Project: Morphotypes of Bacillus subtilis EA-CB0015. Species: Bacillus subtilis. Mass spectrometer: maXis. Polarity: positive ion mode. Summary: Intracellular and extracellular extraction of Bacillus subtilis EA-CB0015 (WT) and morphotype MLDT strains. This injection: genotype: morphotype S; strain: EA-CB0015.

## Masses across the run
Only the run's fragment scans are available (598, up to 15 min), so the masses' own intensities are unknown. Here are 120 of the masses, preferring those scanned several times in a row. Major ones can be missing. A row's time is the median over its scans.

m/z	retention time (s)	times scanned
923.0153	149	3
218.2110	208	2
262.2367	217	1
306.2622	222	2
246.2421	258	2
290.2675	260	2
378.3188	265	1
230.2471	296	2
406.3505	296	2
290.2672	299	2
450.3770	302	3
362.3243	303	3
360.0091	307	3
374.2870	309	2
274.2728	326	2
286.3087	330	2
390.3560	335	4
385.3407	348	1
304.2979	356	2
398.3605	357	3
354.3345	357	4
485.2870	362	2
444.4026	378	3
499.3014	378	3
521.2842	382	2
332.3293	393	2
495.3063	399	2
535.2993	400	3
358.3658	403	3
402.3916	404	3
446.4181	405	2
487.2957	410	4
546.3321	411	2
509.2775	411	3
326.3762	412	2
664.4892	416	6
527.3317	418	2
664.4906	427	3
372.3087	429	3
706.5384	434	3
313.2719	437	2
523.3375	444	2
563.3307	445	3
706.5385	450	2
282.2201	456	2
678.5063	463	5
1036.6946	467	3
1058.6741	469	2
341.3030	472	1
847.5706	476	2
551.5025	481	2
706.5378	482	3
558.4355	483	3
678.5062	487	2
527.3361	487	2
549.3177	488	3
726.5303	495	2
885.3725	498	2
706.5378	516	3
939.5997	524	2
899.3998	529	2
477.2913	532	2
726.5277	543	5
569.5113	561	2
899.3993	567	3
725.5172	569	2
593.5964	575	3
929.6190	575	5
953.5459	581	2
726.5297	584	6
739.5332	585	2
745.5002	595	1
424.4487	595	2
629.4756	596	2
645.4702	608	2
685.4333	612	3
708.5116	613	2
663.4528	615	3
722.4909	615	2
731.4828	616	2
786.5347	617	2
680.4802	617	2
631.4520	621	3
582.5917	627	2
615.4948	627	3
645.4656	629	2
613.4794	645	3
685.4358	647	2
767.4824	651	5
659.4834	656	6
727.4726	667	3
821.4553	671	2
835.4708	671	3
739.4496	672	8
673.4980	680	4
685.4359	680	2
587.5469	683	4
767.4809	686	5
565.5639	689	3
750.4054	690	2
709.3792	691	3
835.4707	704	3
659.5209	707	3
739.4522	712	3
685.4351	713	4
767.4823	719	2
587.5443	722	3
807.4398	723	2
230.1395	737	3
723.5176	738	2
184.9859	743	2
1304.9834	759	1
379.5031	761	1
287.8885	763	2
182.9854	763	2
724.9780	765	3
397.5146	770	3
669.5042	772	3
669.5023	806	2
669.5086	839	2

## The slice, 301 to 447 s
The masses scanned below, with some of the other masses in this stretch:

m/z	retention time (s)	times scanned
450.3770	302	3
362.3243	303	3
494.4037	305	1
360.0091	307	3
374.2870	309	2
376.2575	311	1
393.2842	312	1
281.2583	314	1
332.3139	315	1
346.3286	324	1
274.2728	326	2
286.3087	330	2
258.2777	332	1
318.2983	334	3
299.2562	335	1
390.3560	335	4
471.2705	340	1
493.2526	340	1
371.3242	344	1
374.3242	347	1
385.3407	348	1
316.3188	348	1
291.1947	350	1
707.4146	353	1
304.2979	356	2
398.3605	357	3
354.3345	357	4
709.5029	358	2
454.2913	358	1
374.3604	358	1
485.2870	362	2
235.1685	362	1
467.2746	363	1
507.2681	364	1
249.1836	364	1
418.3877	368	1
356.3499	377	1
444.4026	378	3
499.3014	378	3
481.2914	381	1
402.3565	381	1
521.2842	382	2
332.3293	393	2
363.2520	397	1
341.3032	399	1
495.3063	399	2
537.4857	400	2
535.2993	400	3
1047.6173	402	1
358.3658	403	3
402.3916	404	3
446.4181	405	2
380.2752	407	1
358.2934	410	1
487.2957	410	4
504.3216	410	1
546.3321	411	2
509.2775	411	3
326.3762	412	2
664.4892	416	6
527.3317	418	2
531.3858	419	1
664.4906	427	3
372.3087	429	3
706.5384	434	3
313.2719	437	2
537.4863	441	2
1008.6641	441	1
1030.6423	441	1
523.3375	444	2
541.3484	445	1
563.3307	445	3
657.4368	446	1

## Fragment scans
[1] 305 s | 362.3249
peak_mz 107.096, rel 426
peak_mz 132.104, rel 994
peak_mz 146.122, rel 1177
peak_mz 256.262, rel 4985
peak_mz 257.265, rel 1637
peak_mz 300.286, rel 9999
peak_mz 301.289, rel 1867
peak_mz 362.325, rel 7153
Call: Best ion formula, uncertain: C20H44NO4+. This scan alone may not settle the call. Some main peaks are unassigned, so the spectrum may be mixed.

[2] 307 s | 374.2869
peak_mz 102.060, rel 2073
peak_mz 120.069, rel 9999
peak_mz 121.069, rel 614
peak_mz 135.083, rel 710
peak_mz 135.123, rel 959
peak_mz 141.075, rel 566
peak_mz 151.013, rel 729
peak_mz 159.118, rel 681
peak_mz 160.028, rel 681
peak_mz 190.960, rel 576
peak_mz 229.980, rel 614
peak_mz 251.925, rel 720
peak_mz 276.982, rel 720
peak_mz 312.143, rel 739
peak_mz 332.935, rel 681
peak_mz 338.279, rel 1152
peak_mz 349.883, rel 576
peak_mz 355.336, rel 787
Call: The ion is C20H40NO5+. This scan alone may not settle the call. Some main peaks are unassigned, so the spectrum may be mixed.

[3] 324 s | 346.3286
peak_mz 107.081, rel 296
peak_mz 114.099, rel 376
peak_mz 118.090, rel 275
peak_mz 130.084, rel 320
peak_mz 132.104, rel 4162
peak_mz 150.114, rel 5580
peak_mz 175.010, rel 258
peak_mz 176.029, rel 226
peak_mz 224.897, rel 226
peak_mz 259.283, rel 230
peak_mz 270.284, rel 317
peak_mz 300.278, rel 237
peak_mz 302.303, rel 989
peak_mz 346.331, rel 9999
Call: Ion C20H44NO3+, likely [M]+ of C20H44NO3; structure open. This scan alone may not settle the call.
Peak assignments: 150.114 C6H16NO3+ | 346.331 C20H44NO3+ (precursor)
Structure candidates for C20H44NO3 [M]+, most likely first: tris(2-hydroxyethyl)-tetradecylazanium, CCCCCCCCCCCCCC[N+](CCO)(CCO)CCO, p=40% | not listed, p=60%

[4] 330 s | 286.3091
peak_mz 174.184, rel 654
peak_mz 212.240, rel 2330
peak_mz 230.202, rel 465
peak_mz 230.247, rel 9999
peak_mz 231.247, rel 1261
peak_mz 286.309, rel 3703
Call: Ion C18H40NO+, likely [M+H]+ of C18H39NO; structure open. This scan alone may not settle the call.
Peak assignments: 212.240 C14H30N+ loss of C4H10O | 230.247 C14H32NO+ loss of C4H8 | 286.309 C18H40NO+ (precursor)

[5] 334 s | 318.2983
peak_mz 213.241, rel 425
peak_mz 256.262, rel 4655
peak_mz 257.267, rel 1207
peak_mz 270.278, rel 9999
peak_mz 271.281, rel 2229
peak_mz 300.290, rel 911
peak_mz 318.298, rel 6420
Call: Best ion formula, uncertain: C18H40NO3+.
Peak assignments: 256.262 C16H34NO+ loss of C2H6O2 | 270.278 C17H36NO+ loss of CH4O2 | 300.290 C18H38NO2+ loss of H2O | 318.298 C18H40NO3+ (precursor)

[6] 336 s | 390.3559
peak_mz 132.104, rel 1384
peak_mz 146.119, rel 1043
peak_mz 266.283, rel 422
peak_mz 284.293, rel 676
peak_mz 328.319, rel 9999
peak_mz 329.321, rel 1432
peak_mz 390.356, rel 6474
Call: Ion C22H48NO4+, likely [M+H]+ of C22H47NO4; structure open. This scan alone may not settle the call.
Peak assignments: 146.119 C7H16NO2+ | 328.319 C20H42NO2+ loss of C2H6O2 | 390.356 C22H48NO4+ (precursor)
Structure candidates for C22H47NO4 [M+H]+, most likely first: CCCCCCCCCCCCCCN(CCOCCO)CCOCCO, p=43% | not listed, p=57%

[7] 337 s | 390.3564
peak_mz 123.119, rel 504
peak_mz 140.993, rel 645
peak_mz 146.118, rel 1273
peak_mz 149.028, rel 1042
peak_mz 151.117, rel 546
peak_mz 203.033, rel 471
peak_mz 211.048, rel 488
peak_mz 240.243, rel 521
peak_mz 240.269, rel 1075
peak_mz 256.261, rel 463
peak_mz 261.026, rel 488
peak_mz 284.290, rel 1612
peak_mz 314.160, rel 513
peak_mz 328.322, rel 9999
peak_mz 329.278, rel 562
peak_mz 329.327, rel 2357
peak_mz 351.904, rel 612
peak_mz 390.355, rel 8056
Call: Tentative formulas, best first: C22H48NO4+, score 0.43. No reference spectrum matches.

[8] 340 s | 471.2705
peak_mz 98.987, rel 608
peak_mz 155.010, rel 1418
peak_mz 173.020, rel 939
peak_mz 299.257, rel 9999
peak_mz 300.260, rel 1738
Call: Lipid LPG 15:0 (C21H43O9P, [M+H]+); chains and positions are not fixed.
Peak assignments: 155.010 C3H8O5P+ | 299.257 C18H35O3+

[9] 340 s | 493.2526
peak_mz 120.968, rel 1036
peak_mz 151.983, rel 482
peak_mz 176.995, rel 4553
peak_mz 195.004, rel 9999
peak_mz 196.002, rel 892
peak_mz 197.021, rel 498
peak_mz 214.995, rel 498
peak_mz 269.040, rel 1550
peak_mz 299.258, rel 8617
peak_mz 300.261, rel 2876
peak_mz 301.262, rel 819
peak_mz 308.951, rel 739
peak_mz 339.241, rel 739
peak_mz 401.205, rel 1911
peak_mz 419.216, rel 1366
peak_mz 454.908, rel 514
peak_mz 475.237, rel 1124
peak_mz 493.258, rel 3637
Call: Elutes with scan 8, and together they fit one molecule, C21H43O9P, as [M+H]+ there and [M+Na]+ here. Probably LPG 15:0, C21H43O9P, as [M+Na]+.
Peak assignments: 120.968 C2H2O4P+ | 195.004 C3H9NaO6P+ | 269.040 C6H15NaO8P+ | 299.258 C18H35O3+ | 401.205 C18H35NaO6P+ loss of C3H8O3 | 419.216 C18H37NaO7P+ loss of C3H6O2 | 493.258 C21H43NaO9P+ (precursor)

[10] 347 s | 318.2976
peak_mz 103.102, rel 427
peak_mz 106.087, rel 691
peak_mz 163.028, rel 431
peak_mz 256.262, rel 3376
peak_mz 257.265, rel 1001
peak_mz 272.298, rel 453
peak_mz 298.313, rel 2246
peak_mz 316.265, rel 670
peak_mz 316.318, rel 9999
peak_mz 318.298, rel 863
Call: Best ion formula, uncertain: C18H40NO3+. This scan alone may not settle the call. Some main peaks are unassigned, so the spectrum may be mixed.

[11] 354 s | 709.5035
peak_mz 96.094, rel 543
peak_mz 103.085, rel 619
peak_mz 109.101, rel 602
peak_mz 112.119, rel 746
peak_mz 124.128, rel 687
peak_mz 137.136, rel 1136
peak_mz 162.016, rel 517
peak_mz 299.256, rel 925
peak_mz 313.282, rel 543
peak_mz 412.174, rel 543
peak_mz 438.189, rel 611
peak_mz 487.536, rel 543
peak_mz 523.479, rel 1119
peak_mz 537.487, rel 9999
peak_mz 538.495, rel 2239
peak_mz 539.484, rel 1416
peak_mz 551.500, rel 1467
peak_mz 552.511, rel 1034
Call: Best ion formula, uncertain: C37H74O10P+.
Peak assignments: 109.101 C8H13+ | 537.487 C34H65O4+

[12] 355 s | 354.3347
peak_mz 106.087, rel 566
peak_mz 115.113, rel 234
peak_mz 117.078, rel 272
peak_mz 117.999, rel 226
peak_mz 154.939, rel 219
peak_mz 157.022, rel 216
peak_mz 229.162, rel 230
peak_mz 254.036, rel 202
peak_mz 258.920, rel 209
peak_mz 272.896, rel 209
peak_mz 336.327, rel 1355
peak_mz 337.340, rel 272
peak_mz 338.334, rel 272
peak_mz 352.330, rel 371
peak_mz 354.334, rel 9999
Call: Best ion formula, uncertain: C22H44NO2+. This scan alone may not settle the call.

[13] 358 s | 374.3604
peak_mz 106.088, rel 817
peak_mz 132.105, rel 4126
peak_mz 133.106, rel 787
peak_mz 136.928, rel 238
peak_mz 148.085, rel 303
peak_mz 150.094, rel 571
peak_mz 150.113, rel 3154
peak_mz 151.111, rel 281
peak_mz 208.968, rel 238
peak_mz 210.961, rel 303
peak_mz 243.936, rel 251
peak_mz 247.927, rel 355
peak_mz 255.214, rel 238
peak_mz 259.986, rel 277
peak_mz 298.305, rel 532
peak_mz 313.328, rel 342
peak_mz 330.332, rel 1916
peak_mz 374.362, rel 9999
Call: Best ion formula, uncertain: C22H48NO3+. This scan alone may not settle the call.

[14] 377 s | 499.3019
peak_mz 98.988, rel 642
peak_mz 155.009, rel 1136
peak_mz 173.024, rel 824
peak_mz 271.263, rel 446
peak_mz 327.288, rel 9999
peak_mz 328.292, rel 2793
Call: A weak lead: LPG 17:0, C23H47O9P, [M+H]+.
Peak assignments: 271.263 C17H35O2+ | 327.288 C20H39O3+

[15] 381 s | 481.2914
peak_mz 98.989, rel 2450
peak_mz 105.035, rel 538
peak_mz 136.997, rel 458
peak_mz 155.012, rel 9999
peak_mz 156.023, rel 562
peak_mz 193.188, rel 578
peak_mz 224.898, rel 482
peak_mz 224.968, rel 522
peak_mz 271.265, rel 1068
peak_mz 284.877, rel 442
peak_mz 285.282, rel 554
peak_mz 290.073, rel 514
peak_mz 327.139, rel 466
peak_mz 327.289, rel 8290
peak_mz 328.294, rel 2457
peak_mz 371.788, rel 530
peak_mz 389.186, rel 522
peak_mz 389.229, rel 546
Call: Elutes with scan 14, and together they fit one molecule, C23H47O9P, as [M+H]+ there and [M+H-H2O]+ here. A weak lead: LPG 17:0, C23H47O9P, [M+H-H2O]+. Another ion of the same compound would help confirm this.
Peak assignments: 105.035 C7H5O+ | 271.265 C17H35O2+ | 285.282 C18H37O2+ | 327.289 C20H39O3+ | 389.229 C16H38O8P+ loss of C7H8

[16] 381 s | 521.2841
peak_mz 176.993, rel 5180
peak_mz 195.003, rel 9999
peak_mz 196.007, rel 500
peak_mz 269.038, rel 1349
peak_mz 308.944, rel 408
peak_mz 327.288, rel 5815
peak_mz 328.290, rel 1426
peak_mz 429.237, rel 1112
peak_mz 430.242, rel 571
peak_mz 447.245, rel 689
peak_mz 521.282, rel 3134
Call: Comes out with scan 14, and the two masses fit one molecule, C23H47O9P, as [M+H]+ there and [M+Na]+ here. A weak lead: LPG 17:0, C23H47O9P, [M+Na]+. Another ion of the same compound would help confirm this.
Peak assignments: 176.993 C3H7NaO5P+ | 195.003 C3H9NaO6P+ | 327.288 C20H39O3+ | 521.282 C23H47NaO9P+ (precursor)

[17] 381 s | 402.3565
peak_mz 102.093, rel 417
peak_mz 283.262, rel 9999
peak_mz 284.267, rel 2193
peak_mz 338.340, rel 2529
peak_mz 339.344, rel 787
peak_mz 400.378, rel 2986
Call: Tentatively 2-hexadecanoyloxyethyl-bis(2-hydroxyethyl)-methylazanium, CCCCCCCCCCCCCCCC(=O)OCC[N+](C)(CCO)CCO or a related isomer (C23H48NO4, [M]+). This scan alone may not settle the call.
Peak assignments: 102.093 C5H12NO+ | 283.262 C18H35O2+ | 338.340 C22H44NO+ loss of CH2O2 + H2O

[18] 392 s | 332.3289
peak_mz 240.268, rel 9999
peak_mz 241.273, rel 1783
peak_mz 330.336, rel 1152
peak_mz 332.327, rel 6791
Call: Tentative formulas, best first: C23H42N+, score 0.54. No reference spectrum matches.

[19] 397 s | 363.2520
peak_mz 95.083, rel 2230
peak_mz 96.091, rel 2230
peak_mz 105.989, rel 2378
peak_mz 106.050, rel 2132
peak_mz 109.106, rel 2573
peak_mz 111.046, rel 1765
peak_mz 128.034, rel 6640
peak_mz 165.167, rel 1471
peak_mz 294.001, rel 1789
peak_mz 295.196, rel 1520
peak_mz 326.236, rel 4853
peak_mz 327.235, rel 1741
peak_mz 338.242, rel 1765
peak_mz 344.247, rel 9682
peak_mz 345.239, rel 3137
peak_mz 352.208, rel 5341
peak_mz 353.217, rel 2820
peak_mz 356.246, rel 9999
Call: Best ion formula, uncertain: C20H36NaO4+. Another ion of the same compound would help confirm this. Some main peaks are unassigned, so the spectrum may be mixed.

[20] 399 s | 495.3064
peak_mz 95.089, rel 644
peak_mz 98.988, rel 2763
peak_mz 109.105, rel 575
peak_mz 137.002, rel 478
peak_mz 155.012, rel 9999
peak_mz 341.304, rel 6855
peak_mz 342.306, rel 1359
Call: Best ion formula, uncertain: C24H48O8P+.
Peak assignments: 341.304 C21H41O3+

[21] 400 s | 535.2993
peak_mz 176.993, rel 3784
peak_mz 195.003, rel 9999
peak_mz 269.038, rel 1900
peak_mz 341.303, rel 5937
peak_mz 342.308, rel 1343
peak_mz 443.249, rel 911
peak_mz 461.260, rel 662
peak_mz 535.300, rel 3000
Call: Probably LPG 18:0, C24H49O9P, as [M+Na]+.
Peak assignments: 176.993 C3H7NaO5P+ | 195.003 C3H9NaO6P+ | 341.303 C21H41O3+ | 535.300 C24H49NaO9P+ (precursor)

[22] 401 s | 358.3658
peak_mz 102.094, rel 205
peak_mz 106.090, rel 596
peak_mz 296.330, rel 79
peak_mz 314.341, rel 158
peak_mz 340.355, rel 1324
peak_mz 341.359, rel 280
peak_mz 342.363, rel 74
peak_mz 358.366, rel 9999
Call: The ion is C22H48NO2+. This scan alone may not settle the call.

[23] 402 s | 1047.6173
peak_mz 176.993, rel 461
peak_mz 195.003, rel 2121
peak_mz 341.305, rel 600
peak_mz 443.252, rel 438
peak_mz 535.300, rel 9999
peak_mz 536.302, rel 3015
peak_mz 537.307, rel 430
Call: Comes out with scan 21, and the two masses fit one molecule, C24H49O9P, as [M+Na]+ there and [2M+Na]+ here. The ion is then C48H98NaO18P2+.

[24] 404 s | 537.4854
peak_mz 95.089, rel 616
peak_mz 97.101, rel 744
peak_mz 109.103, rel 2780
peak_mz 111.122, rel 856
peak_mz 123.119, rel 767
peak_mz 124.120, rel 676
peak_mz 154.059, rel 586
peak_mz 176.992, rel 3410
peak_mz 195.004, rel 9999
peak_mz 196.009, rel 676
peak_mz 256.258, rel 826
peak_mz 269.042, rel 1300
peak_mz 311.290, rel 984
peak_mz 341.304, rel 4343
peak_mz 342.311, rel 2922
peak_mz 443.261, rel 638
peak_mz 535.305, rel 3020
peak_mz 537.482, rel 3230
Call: By mass alone: 109.103 C8H13+, 97.101 C7H13+. Formula: undetermined. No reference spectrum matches.

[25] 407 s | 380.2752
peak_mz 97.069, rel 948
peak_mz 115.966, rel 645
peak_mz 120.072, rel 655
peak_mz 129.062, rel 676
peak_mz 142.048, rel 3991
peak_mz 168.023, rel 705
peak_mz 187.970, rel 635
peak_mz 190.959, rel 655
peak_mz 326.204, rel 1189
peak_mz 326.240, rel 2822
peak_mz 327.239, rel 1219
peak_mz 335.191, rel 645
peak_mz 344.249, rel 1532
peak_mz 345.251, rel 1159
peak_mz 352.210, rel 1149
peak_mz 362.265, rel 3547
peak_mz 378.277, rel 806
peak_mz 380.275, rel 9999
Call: Best ion formula, uncertain: C20H39NNaO4+. Another ion of the same compound would help confirm this.

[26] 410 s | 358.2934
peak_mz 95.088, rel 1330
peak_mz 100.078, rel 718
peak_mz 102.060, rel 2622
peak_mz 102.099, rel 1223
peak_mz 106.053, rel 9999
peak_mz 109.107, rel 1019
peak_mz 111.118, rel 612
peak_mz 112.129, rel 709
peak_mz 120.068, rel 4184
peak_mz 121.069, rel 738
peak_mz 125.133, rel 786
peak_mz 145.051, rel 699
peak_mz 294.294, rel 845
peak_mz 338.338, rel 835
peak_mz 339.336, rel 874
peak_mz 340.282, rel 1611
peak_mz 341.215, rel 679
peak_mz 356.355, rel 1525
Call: Best ion formula, uncertain: C20H40NO4+. Some main peaks are unassigned, so the spectrum may be mixed.

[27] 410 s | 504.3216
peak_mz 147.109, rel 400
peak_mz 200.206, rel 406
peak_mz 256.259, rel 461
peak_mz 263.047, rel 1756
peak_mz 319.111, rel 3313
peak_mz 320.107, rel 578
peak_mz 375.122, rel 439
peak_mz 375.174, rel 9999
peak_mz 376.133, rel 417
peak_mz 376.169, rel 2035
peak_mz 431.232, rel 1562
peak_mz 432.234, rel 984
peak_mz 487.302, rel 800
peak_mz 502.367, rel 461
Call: Best ion formula, uncertain: C31H42N3O3+.
Peak assignments: 319.111 C19H15N2O3+ | 375.174 C23H23N2O3+ | 376.169 C22H22N3O3+ | 431.232 C27H31N2O3+ loss of C4H11N

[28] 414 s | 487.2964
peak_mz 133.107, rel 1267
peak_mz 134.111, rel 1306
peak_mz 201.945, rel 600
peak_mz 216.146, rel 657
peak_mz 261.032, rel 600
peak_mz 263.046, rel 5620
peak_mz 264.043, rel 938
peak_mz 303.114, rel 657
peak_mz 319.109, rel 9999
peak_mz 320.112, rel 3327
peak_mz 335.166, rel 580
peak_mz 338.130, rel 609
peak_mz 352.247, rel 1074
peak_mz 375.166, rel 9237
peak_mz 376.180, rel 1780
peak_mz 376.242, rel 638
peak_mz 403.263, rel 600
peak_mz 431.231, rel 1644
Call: Tentatively CC(C)(C)c1cc2c(c(C(C)(C)C)c1)OP(=O)(O)Oc1c(cc(C(C)(C)C)cc1C(C)(C)C)C2 (C29H43O4P, [M+H]+).

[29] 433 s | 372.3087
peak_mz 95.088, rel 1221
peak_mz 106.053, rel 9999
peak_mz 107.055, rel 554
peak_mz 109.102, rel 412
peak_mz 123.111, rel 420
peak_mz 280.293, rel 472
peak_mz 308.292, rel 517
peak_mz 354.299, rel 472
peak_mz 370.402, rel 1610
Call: Best ion formula, uncertain: C21H42NO4+. The call may need more than this one scan. Some main peaks are unassigned, so the spectrum may be mixed.

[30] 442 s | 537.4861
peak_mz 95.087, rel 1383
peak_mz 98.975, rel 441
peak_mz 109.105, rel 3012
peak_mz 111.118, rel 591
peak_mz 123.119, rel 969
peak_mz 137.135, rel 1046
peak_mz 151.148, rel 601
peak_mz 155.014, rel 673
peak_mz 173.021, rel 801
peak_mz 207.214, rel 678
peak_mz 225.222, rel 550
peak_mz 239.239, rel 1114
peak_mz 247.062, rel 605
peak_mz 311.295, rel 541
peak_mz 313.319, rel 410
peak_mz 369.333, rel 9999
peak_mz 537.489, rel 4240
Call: Best ion formula, uncertain: C34H65O4+.

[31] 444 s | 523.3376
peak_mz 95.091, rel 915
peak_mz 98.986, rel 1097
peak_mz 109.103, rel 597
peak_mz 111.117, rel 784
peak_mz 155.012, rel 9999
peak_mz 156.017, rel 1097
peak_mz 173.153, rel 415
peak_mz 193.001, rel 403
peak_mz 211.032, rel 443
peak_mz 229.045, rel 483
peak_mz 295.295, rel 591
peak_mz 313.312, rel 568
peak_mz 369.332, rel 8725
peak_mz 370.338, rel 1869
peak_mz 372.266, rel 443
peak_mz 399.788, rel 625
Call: Probably LPG 20:0, C26H53O9P, as [M+H-H2O]+.
Peak assignments: 111.117 C8H15+ | 155.012 C3H8O5P+ | 173.153 C10H21O2+ | 313.312 C20H41O2+

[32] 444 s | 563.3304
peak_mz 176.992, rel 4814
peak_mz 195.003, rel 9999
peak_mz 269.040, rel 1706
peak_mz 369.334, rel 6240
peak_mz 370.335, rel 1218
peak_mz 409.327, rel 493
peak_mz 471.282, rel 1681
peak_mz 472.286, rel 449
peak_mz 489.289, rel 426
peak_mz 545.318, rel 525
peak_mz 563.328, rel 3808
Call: A weak lead: LPG 20:0, C26H53O9P, [M+Na]+.
Peak assignments: 176.992 C3H7NaO5P+ | 195.003 C3H9NaO6P+ | 563.328 C26H53NaO9P+ (precursor)

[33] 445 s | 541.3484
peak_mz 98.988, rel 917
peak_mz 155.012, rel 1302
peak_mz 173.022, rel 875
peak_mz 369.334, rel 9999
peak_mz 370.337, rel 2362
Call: Appears at about the same time as scan 31, and the two masses fit one molecule, C26H53O9P, as [M+H-H2O]+ there and [M+H]+ here. So this ion is probably C26H54O9P+.

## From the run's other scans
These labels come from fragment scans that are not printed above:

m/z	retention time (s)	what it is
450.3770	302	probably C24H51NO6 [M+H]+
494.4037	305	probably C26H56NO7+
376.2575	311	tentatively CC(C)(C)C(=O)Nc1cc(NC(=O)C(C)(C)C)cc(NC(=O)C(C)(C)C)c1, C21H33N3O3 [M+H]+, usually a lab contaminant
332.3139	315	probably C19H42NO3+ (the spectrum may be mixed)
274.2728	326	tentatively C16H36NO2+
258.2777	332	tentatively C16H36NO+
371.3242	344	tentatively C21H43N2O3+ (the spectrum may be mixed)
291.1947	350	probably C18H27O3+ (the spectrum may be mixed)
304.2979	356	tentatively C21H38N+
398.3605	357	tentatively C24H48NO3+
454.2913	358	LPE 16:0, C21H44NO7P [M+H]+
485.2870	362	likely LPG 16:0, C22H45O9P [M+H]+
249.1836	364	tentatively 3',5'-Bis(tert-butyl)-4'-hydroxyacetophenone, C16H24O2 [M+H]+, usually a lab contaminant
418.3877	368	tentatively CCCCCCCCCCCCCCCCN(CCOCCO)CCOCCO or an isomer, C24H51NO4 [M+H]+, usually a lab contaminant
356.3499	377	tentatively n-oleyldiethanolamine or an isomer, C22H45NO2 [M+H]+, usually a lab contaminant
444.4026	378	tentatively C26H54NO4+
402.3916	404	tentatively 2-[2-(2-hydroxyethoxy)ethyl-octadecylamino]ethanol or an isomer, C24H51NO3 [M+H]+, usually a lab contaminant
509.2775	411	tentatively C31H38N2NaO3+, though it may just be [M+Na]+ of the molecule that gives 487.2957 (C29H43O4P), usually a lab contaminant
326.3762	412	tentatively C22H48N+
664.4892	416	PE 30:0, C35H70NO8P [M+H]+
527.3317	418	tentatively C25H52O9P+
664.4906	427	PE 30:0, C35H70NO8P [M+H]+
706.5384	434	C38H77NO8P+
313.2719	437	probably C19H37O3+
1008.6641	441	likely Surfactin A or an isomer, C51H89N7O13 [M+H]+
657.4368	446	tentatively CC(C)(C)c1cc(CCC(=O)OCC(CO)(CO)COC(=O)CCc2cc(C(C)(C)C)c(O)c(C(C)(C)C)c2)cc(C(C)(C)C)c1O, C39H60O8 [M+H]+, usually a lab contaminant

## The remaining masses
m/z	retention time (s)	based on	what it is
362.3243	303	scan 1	tentatively C20H44NO4+ (the spectrum may be mixed)
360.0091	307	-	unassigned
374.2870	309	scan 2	probably C20H40NO5+ (the spectrum may be mixed)
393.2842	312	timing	probably [M+NH4]+ of the molecule that gives 376.2575 (C21H33N3O3), usually a lab contaminant
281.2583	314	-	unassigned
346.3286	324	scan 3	probably C20H44NO3 [M]+
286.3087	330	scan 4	probably C18H39NO [M+H]+
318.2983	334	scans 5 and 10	tentatively C18H40NO3+
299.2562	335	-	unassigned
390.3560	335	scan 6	probably C22H47NO4 [M+H]+
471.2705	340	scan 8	LPG 15:0, C21H43O9P [M+H]+
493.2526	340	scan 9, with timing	probably [M+Na]+ of the molecule that gives 471.2705 (LPG 15:0)
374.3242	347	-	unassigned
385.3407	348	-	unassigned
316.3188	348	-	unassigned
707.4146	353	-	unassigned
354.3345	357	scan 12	tentatively C22H44NO2+
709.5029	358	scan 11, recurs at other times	tentatively C37H74O10P+ (perhaps background, or a peak's tail)
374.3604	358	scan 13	tentatively C22H48NO3+
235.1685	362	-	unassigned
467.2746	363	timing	probably [M+H-H2O]+ of the molecule that gives 485.2870 (likely LPG 16:0)
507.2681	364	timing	probably [M+Na]+ of the molecule that gives 485.2870 (likely LPG 16:0)
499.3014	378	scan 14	tentatively LPG 17:0, C23H47O9P [M+H]+
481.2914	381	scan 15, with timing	probably [M+H-H2O]+ of the molecule that gives 499.3014 (tentatively LPG 17:0)
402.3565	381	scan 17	tentatively 2-hexadecanoyloxyethyl-bis(2-hydroxyethyl)-methylazanium or an isomer, C23H48NO4 [M]+, usually a lab contaminant
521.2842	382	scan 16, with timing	probably [M+Na]+ of the molecule that gives 499.3014 (tentatively LPG 17:0)
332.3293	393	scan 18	unassigned
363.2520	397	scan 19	tentatively C20H36NaO4+ (the spectrum may be mixed)
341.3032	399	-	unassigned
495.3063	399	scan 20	tentatively C24H48O8P+
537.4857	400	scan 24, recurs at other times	unassigned (perhaps background, or a peak's tail)
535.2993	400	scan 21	likely LPG 18:0, C24H49O9P [M+Na]+
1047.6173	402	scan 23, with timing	probably [2M+Na]+ of the molecule that gives 535.2993 (likely LPG 18:0)
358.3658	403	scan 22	probably C22H48NO2+
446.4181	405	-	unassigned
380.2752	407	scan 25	tentatively C20H39NNaO4+
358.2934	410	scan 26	tentatively C20H40NO4+ (the spectrum may be mixed)
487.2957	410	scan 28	tentatively CC(C)(C)c1cc2c(c(C(C)(C)C)c1)OP(=O)(O)Oc1c(cc(C(C)(C)C)cc1C(C)(C)C)C2, C29H43O4P [M+H]+, usually a lab contaminant
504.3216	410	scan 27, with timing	tentatively C31H42N3O3+, though it may just be [M+NH4]+ of the molecule that gives 487.2957 (C29H43O4P), usually a lab contaminant
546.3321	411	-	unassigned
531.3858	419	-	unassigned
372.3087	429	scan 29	tentatively C21H42NO4+ (the spectrum may be mixed)
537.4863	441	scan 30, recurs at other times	tentatively C34H65O4+ (perhaps background, or a peak's tail)
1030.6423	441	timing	probably [M+Na]+ of the molecule that gives 1008.6641 (likely Surfactin A or an isomer)
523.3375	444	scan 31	likely LPG 20:0, C26H53O9P [M+H-H2O]+
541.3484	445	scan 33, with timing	probably [M+H]+ of the molecule that gives 523.3375 (likely LPG 20:0)
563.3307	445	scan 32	tentatively LPG 20:0, C26H53O9P [M+Na]+

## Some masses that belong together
- At 311 s, 2 masses probably come from one molecule, tentatively CC(C)(C)C(=O)Nc1cc(NC(=O)C(C)(C)C)cc(NC(=O)C(C)(C)C)c1 (C21H33N3O3), usually a lab contaminant: 376.2575 [M+H]+ and 393.2842 [M+NH4]+.
- At 340 s, 2 masses probably come from one molecule, LPG 15:0 (C21H43O9P): 471.2705 [M+H]+ and 493.2526 [M+Na]+.
- At 362 s, 3 masses probably come from one molecule, likely LPG 16:0 (C22H45O9P): 485.2870 [M+H]+, 507.2681 [M+Na]+ and 467.2746 [M+H-H2O]+.
- At 378 s, 3 masses probably come from one molecule, tentatively LPG 17:0 (C23H47O9P): 499.3014 [M+H]+, 521.2842 [M+Na]+ and 481.2914 [M+H-H2O]+.
- At 400 s, 2 masses probably come from one molecule, likely LPG 18:0 (C24H49O9P): 535.2993 [M+Na]+ and 1047.6173 [2M+Na]+.
- At 441 s, 2 masses probably come from one molecule, likely Surfactin A or an isomer (C51H89N7O13): 1008.6641 [M+H]+ and 1030.6423 [M+Na]+.
- At 444 s, 2 masses probably come from one molecule, likely LPG 20:0 (C26H53O9P): 523.3375 [M+H-H2O]+ and 541.3484 [M+H]+.